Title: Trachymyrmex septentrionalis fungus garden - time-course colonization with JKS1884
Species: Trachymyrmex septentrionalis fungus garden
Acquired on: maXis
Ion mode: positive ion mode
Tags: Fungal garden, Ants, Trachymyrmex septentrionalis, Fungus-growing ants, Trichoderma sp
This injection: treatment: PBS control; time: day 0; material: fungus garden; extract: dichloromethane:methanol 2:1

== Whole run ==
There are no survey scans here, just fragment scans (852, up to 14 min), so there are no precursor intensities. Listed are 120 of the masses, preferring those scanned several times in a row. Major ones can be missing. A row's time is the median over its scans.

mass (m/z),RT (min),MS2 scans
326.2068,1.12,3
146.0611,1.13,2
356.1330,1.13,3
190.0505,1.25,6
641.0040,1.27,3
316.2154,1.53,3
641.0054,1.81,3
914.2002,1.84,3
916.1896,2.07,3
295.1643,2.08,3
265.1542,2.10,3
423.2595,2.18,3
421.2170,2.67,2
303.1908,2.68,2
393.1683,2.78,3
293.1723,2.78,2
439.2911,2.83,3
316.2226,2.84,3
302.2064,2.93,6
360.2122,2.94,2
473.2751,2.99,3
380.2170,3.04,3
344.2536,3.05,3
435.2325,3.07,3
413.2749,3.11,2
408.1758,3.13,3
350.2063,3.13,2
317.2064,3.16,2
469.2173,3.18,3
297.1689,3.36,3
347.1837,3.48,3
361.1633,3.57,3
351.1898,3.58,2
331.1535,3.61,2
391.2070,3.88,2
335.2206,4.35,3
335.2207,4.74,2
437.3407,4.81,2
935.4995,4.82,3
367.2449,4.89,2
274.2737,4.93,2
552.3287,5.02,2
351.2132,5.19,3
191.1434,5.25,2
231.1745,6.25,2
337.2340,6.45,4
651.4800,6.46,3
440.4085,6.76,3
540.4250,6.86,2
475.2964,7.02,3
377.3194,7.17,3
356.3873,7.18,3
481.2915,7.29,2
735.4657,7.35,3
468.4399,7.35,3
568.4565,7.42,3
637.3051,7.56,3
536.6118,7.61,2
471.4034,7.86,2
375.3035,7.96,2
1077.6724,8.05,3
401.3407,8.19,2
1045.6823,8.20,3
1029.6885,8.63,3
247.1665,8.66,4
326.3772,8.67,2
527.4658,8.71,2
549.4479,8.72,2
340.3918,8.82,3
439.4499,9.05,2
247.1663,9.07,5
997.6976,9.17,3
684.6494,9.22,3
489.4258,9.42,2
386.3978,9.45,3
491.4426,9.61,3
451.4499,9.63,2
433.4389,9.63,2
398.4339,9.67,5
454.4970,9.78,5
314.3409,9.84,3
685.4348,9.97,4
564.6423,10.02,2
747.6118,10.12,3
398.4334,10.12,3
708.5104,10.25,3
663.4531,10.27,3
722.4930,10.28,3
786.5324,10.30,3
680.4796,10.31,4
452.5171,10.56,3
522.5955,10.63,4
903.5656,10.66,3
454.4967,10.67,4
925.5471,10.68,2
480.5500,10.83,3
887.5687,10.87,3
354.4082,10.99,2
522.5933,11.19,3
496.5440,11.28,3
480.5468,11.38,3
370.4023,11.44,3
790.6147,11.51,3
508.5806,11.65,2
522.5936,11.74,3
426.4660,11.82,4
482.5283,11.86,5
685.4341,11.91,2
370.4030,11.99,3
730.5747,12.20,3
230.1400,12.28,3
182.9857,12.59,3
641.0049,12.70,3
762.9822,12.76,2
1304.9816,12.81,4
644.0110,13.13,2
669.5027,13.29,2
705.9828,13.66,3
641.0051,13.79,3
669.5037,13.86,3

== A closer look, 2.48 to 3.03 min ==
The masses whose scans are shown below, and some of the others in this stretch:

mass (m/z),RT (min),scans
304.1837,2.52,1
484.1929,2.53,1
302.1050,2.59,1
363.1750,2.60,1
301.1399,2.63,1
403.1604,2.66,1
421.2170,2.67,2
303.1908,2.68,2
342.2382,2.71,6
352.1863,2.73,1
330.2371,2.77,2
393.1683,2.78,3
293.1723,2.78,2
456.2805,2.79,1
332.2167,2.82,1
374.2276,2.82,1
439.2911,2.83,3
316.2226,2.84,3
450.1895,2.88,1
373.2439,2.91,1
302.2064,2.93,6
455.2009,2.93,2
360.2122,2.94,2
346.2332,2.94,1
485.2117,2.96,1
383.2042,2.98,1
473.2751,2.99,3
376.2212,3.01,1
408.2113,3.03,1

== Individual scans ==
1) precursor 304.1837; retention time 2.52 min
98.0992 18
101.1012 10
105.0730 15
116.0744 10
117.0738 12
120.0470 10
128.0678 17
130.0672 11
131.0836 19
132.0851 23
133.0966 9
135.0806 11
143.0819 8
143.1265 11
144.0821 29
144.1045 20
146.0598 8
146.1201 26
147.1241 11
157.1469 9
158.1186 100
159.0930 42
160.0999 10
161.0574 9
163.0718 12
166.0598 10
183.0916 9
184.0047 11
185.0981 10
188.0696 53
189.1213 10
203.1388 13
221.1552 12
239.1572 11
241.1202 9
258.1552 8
Fragments with one fitting formula: 144.0821 C10H10N+. No confident formula. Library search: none.

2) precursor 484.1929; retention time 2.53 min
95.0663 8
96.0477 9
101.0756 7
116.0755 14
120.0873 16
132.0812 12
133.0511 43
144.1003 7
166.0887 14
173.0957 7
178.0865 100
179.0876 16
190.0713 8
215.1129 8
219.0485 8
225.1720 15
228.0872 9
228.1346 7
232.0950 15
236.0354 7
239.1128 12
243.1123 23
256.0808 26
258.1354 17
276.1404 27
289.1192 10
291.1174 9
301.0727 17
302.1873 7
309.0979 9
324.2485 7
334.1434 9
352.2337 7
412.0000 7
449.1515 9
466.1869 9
Fragments with one fitting formula: 132.0812 C9H10N+. No confident formula. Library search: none.

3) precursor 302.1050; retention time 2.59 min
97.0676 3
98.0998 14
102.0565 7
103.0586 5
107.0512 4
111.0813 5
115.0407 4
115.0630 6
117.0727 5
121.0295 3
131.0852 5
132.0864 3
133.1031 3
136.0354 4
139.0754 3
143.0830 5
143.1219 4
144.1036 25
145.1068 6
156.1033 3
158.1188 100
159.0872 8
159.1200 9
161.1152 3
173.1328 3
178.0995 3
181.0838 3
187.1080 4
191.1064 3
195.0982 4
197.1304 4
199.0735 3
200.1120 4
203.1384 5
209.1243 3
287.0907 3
Fragments with one fitting formula: 158.1188 C8H16NO2+, 144.1036 C7H14NO2+, 102.0565 C4H8NO2+. Candidate ion formulas, none certain: C13H20NO5S+ 0.26. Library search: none.

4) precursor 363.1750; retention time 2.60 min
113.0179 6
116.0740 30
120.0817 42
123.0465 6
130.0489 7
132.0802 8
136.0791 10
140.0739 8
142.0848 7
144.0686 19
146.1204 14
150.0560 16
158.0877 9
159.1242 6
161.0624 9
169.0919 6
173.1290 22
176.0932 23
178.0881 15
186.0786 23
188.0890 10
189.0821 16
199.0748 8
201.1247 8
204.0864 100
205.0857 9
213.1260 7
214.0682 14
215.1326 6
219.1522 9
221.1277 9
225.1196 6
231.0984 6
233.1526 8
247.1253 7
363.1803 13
Fragments with one fitting formula: 159.1242 C6H15N4O+, 120.0817 C8H10N+. No confident formula. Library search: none.

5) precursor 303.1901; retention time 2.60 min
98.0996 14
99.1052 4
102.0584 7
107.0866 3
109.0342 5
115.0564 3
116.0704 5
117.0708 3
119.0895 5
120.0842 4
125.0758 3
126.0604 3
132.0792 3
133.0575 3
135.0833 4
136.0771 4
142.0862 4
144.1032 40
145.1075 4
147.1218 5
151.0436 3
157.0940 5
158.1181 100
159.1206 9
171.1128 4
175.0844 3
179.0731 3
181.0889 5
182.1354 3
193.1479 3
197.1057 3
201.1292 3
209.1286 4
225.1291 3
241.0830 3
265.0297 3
Likely formula C14H26N2O5 ([M+H]+, ion C14H27N2O5+). Class: Carboxylic acids and derivatives.
Peaks:
116.0704 = C5H10NO2+
142.0862 = C7H12NO2+
144.1032 = C7H14NO2+
158.1181 = C8H16NO2+

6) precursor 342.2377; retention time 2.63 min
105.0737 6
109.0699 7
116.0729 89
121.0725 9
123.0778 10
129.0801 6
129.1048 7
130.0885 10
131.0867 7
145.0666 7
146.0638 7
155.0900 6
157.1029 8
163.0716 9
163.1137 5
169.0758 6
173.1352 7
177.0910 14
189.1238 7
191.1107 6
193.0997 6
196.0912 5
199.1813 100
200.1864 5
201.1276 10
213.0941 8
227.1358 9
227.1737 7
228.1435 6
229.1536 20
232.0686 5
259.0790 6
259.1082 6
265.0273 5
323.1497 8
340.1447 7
Likely formula C17H31N3O4 ([M+H]+, ion C17H32N3O4+). This scan alone may not settle the call.
Peaks:
123.0778 = C3H11N2O3+
131.0867 = C10H11+
145.0666 = C10H9O+
157.1029 = C12H13+
163.0716 = C5H11N2O4+
163.1137 = C11H15O+
169.0758 = C11H9N2+
177.0910 = C11H13O2+
189.1238 = C8H17N2O3+
199.1813 = C11H23N2O+
201.1276 = C14H17O+
Structure candidates for C17H31N3O4 [M+H]+, most likely first:
Ile-Ile-Pro, CCC(C)C(N)C(=O)NC(C(=O)N1CCCC1C(=O)O)C(C)CC: 16%
Ile-Leu-Pro, CCC(C)C(N)C(=O)NC(CC(C)C)C(=O)N1CCCC1C(=O)O: 16%
Leu-Leu-Pro, CC(C)CC(N)C(=O)NC(CC(C)C)C(=O)N1CCCC1C(=O)O: 7%
Leu-Ile-Pro, CCC(C)C(NC(=O)C(N)CC(C)C)C(=O)N1CCCC1C(=O)O: 6%
not listed: 55%

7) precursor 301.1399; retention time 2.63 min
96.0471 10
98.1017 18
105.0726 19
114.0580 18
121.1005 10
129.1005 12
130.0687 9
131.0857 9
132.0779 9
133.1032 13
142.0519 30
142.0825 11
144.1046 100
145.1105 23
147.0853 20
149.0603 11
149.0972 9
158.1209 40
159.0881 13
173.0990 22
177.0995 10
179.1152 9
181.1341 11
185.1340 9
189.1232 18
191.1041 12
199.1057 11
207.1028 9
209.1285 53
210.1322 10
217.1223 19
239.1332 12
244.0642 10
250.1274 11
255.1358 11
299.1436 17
Precursor loses CH2O2 to 255.1358. Fragments with one fitting formula: 149.0972 C10H13O+, 131.0857 C10H11+. No confident formula. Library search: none.

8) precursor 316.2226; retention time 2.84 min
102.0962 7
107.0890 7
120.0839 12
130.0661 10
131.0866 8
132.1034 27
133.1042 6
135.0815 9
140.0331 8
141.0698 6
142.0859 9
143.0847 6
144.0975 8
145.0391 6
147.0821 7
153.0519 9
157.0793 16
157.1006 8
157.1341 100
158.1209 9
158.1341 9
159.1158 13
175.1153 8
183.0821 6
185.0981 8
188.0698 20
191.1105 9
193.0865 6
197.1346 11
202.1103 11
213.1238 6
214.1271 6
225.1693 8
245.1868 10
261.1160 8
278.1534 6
Ion formula probably C15H30N3O4+.
Peaks:
130.0661 = C9H8N+
131.0866 = C10H11+
132.1034 = C6H14NO2+
135.0815 = C9H11O+
141.0698 = C11H9+
142.0859 = C7H12NO2+
147.0821 = C10H11O+
157.1341 = C8H17N2O+
202.1103 = C12H14N2O+•
213.1238 = C10H17N2O3+
245.1868 = C12H25N2O3+
Structure candidates for C15H29N3O4 [M+H]+, most likely first:
Leu-Ala-Leu, CC(C)CC(N)C(=O)NC(C)C(=O)NC(CC(C)C)C(=O)O: 12%
Ala-Ile-Ile, CCC(C)C(NC(=O)C(NC(=O)C(C)N)C(C)CC)C(=O)O: 7%
Ala-Leu-Leu, CC(C)CC(NC(=O)C(CC(C)C)NC(=O)C(C)N)C(=O)O: 6%
Ala-Leu-Ile, CCC(C)C(NC(=O)C(CC(C)C)NC(=O)C(C)N)C(=O)O: 5%
Ala-Ile-Leu, CCC(C)C(NC(=O)C(C)N)C(=O)NC(CC(C)C)C(=O)O: 5%
not listed: 65%

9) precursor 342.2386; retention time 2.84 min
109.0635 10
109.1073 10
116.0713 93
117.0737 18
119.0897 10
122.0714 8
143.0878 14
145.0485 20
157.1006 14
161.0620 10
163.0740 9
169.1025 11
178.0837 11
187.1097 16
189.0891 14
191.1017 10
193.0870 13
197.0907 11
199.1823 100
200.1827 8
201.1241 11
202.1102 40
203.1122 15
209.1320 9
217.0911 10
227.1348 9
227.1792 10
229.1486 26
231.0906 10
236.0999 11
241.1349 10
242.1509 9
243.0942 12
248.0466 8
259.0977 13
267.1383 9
Likely formula C17H31N3O4 ([M+H]+, ion C17H32N3O4+).
Peaks:
109.0635 = C5H7N3+•
116.0713 = C5H10NO2+
122.0714 = C6H8N3+
169.1025 = C13H13+
178.0837 = C5H12N3O4+
187.1097 = C8H15N2O3+
189.0891 = C7H13N2O4+
199.1823 = C11H23N2O+
201.1241 = C9H17N2O3+
229.1486 = C15H19NO+•
242.1509 = C11H20N3O3+
Structure candidates for C17H31N3O4 [M+H]+, most likely first:
Ile-Ile-Pro, CCC(C)C(N)C(=O)NC(C(=O)N1CCCC1C(=O)O)C(C)CC: 32%
Ile-Leu-Pro, CCC(C)C(N)C(=O)NC(CC(C)C)C(=O)N1CCCC1C(=O)O: 20%
Leu-Leu-Pro, CC(C)CC(N)C(=O)NC(CC(C)C)C(=O)N1CCCC1C(=O)O: 8%
Leu-Ile-Pro, CCC(C)C(NC(=O)C(N)CC(C)C)C(=O)N1CCCC1C(=O)O: 6%
not listed: 34%

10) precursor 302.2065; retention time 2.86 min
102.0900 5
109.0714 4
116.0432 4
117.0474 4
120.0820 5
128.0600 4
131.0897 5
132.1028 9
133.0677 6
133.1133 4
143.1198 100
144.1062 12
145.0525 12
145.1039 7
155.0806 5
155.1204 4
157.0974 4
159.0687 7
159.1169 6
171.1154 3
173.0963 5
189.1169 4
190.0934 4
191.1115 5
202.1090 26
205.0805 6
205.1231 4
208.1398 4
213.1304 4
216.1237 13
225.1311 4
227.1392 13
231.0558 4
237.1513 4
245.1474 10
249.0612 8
Ion formula probably C14H28N3O4+. This scan alone may not settle the call. Some main peaks are unassigned, so the spectrum may be mixed.

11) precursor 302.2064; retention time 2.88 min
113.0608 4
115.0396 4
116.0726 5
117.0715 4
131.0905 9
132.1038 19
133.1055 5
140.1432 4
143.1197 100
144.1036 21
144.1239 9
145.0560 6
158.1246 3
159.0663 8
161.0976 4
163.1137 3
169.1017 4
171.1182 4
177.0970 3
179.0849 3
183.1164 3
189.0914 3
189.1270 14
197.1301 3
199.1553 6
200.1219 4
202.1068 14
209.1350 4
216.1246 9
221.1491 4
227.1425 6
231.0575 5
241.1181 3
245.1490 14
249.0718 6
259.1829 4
Likely formula C14H27N3O4 ([M+H]+, ion C14H28N3O4+).
Peaks:
115.0396 = C5H7O3+
117.0715 = C9H9+
140.1432 = C9H18N+
143.1197 = C7H15N2O+
144.1036 = C7H14NO2+
159.0663 = C7H11O4+
161.0976 = C11H13O+
169.1017 = C13H13+
189.1270 = C11H15N3+•
216.1246 = C10H18NO4+
Structure candidates for C14H27N3O4 [M+H]+, most likely first:
Gly-Ile-Leu, CCC(C)C(NC(=O)CN)C(=O)NC(CC(C)C)C(=O)O: 11%
Gly-Leu-Leu, CC(C)CC(NC(=O)C(CC(C)C)NC(=O)CN)C(=O)O: 11%
Gly-Ile-Ile, CCC(C)C(NC(=O)C(NC(=O)CN)C(C)CC)C(=O)O: 10%
Gly-Leu-Ile, CCC(C)C(NC(=O)C(CC(C)C)NC(=O)CN)C(=O)O: 9%
Ala-Val-Leu, CC(C)CC(NC(=O)C(NC(=O)C(C)N)C(C)C)C(=O)O: 4%
not listed: 55%

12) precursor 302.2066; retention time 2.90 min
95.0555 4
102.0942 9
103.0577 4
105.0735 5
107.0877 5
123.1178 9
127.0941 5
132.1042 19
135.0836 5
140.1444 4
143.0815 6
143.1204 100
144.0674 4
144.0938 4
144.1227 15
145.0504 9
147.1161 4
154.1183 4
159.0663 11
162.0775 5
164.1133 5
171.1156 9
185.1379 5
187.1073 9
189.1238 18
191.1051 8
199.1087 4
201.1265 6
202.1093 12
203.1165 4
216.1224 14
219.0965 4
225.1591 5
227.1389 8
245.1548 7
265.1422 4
Ion formula probably C14H28N3O4+. This scan alone may not settle the call. Some main peaks are unassigned, so the spectrum may be mixed.

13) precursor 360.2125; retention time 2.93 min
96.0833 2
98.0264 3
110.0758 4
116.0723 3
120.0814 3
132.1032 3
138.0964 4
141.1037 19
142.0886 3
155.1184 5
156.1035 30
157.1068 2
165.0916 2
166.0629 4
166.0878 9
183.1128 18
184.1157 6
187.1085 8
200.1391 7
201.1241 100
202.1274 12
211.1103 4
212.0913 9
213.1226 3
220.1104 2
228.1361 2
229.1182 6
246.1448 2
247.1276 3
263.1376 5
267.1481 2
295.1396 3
Likely formula C16H29N3O6 ([M+H]+, ion C16H30N3O6+).
Peaks:
141.1037 = C7H13N2O+
155.1184 = C8H15N2O+
156.1035 = C8H14NO2+
166.0878 = C9H12NO2+
183.1128 = C9H15N2O2+
187.1085 = C8H15N2O3+
200.1391 = C9H18N3O2+
201.1241 = C9H17N2O3+
229.1182 = C10H17N2O4+

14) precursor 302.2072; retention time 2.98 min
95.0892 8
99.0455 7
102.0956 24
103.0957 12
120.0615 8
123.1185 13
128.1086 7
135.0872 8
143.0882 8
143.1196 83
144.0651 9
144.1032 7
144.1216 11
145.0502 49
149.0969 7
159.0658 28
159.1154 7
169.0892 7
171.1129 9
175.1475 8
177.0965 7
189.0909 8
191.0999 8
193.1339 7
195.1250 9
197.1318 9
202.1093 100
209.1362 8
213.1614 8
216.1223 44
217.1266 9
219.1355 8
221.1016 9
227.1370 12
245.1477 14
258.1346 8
Likely formula C14H27N3O4 ([M+H]+, ion C14H28N3O4+). This scan alone may not settle the call.
Peaks:
99.0455 = C5H7O2+
123.1185 = C9H15+
128.1086 = C7H14NO+
143.1196 = C7H15N2O+
144.1032 = C7H14NO2+
145.0502 = C6H9O4+
149.0969 = C10H13O+
159.0658 = C7H11O4+
171.1129 = C8H15N2O2+
193.1339 = C11H17N2O+
202.1093 = C9H16NO4+
213.1614 = C11H21N2O2+
219.1355 = C9H19N2O4+
Structure candidates for C14H27N3O4 [M+H]+, most likely first:
Gly-Ile-Leu, CCC(C)C(NC(=O)CN)C(=O)NC(CC(C)C)C(=O)O: 9%
Gly-Leu-Leu, CC(C)CC(NC(=O)C(CC(C)C)NC(=O)CN)C(=O)O: 9%
Gly-Ile-Ile, CCC(C)C(NC(=O)C(NC(=O)CN)C(C)CC)C(=O)O: 8%
Gly-Leu-Ile, CCC(C)C(NC(=O)C(CC(C)C)NC(=O)CN)C(=O)O: 7%
Ala-Val-Leu, CC(C)CC(NC(=O)C(NC(=O)C(C)N)C(C)C)C(=O)O: 3%
not listed: 64%

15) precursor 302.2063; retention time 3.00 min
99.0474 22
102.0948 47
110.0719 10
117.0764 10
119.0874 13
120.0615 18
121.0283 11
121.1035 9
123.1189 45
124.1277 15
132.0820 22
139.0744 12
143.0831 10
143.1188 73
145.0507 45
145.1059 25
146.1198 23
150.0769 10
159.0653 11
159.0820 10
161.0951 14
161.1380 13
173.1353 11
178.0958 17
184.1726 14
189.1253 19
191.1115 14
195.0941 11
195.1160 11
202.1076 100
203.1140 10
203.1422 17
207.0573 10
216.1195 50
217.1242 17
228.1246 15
Likely formula C14H27N3O4 ([M+H]+, ion C14H28N3O4+). This scan alone may not settle the call.
Peaks:
110.0719 = C5H8N3+
121.0283 = C7H5O2+
132.0820 = C9H10N+
139.0744 = C6H9N3O+•
143.0831 = C6H11N2O2+
143.1188 = C7H15N2O+
145.0507 = C6H9O4+
150.0769 = C5H12NO4+
159.0653 = C7H11O4+
159.0820 = C11H11O+
161.0951 = C9H11N3+•
189.1253 = C8H17N2O3+
202.1076 = C9H16NO4+
203.1422 = C12H17N3+•
228.1246 = C11H18NO4+
Structure candidates for C14H27N3O4 [M+H]+, most likely first:
Gly-Ile-Leu, CCC(C)C(NC(=O)CN)C(=O)NC(CC(C)C)C(=O)O: 9%
Gly-Leu-Leu, CC(C)CC(NC(=O)C(CC(C)C)NC(=O)CN)C(=O)O: 9%
Gly-Ile-Ile, CCC(C)C(NC(=O)C(NC(=O)CN)C(C)CC)C(=O)O: 8%
Gly-Leu-Ile, CCC(C)C(NC(=O)C(CC(C)C)NC(=O)CN)C(=O)O: 7%
Ala-Val-Leu, CC(C)CC(NC(=O)C(NC(=O)C(C)N)C(C)C)C(=O)O: 3%
not listed: 64%

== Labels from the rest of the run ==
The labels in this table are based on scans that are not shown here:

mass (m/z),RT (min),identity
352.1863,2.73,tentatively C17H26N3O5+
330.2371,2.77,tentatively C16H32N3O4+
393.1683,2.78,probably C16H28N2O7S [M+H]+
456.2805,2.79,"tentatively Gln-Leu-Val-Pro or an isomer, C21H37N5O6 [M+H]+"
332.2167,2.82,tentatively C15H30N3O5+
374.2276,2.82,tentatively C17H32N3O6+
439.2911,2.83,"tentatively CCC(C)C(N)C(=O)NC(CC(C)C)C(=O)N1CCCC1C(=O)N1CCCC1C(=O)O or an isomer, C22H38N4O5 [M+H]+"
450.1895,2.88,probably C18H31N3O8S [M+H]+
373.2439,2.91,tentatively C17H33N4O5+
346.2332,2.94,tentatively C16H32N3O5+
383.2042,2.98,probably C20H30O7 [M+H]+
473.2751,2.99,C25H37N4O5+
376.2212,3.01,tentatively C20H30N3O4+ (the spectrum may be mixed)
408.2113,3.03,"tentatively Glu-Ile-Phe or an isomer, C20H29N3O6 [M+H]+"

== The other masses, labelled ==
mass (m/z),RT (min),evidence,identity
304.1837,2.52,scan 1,not assigned
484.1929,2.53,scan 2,not assigned
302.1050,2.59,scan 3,not assigned
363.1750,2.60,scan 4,not assigned
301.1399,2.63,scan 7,not assigned
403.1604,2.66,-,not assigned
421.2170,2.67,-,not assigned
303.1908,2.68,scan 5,probably C14H26N2O5 [M+H]+
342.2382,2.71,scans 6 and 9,probably C17H31N3O4 [M+H]+
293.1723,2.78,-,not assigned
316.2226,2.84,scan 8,tentatively C15H30N3O4+
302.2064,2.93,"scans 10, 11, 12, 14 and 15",probably C14H27N3O4 [M+H]+
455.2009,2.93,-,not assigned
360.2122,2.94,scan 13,probably C16H29N3O6 [M+H]+
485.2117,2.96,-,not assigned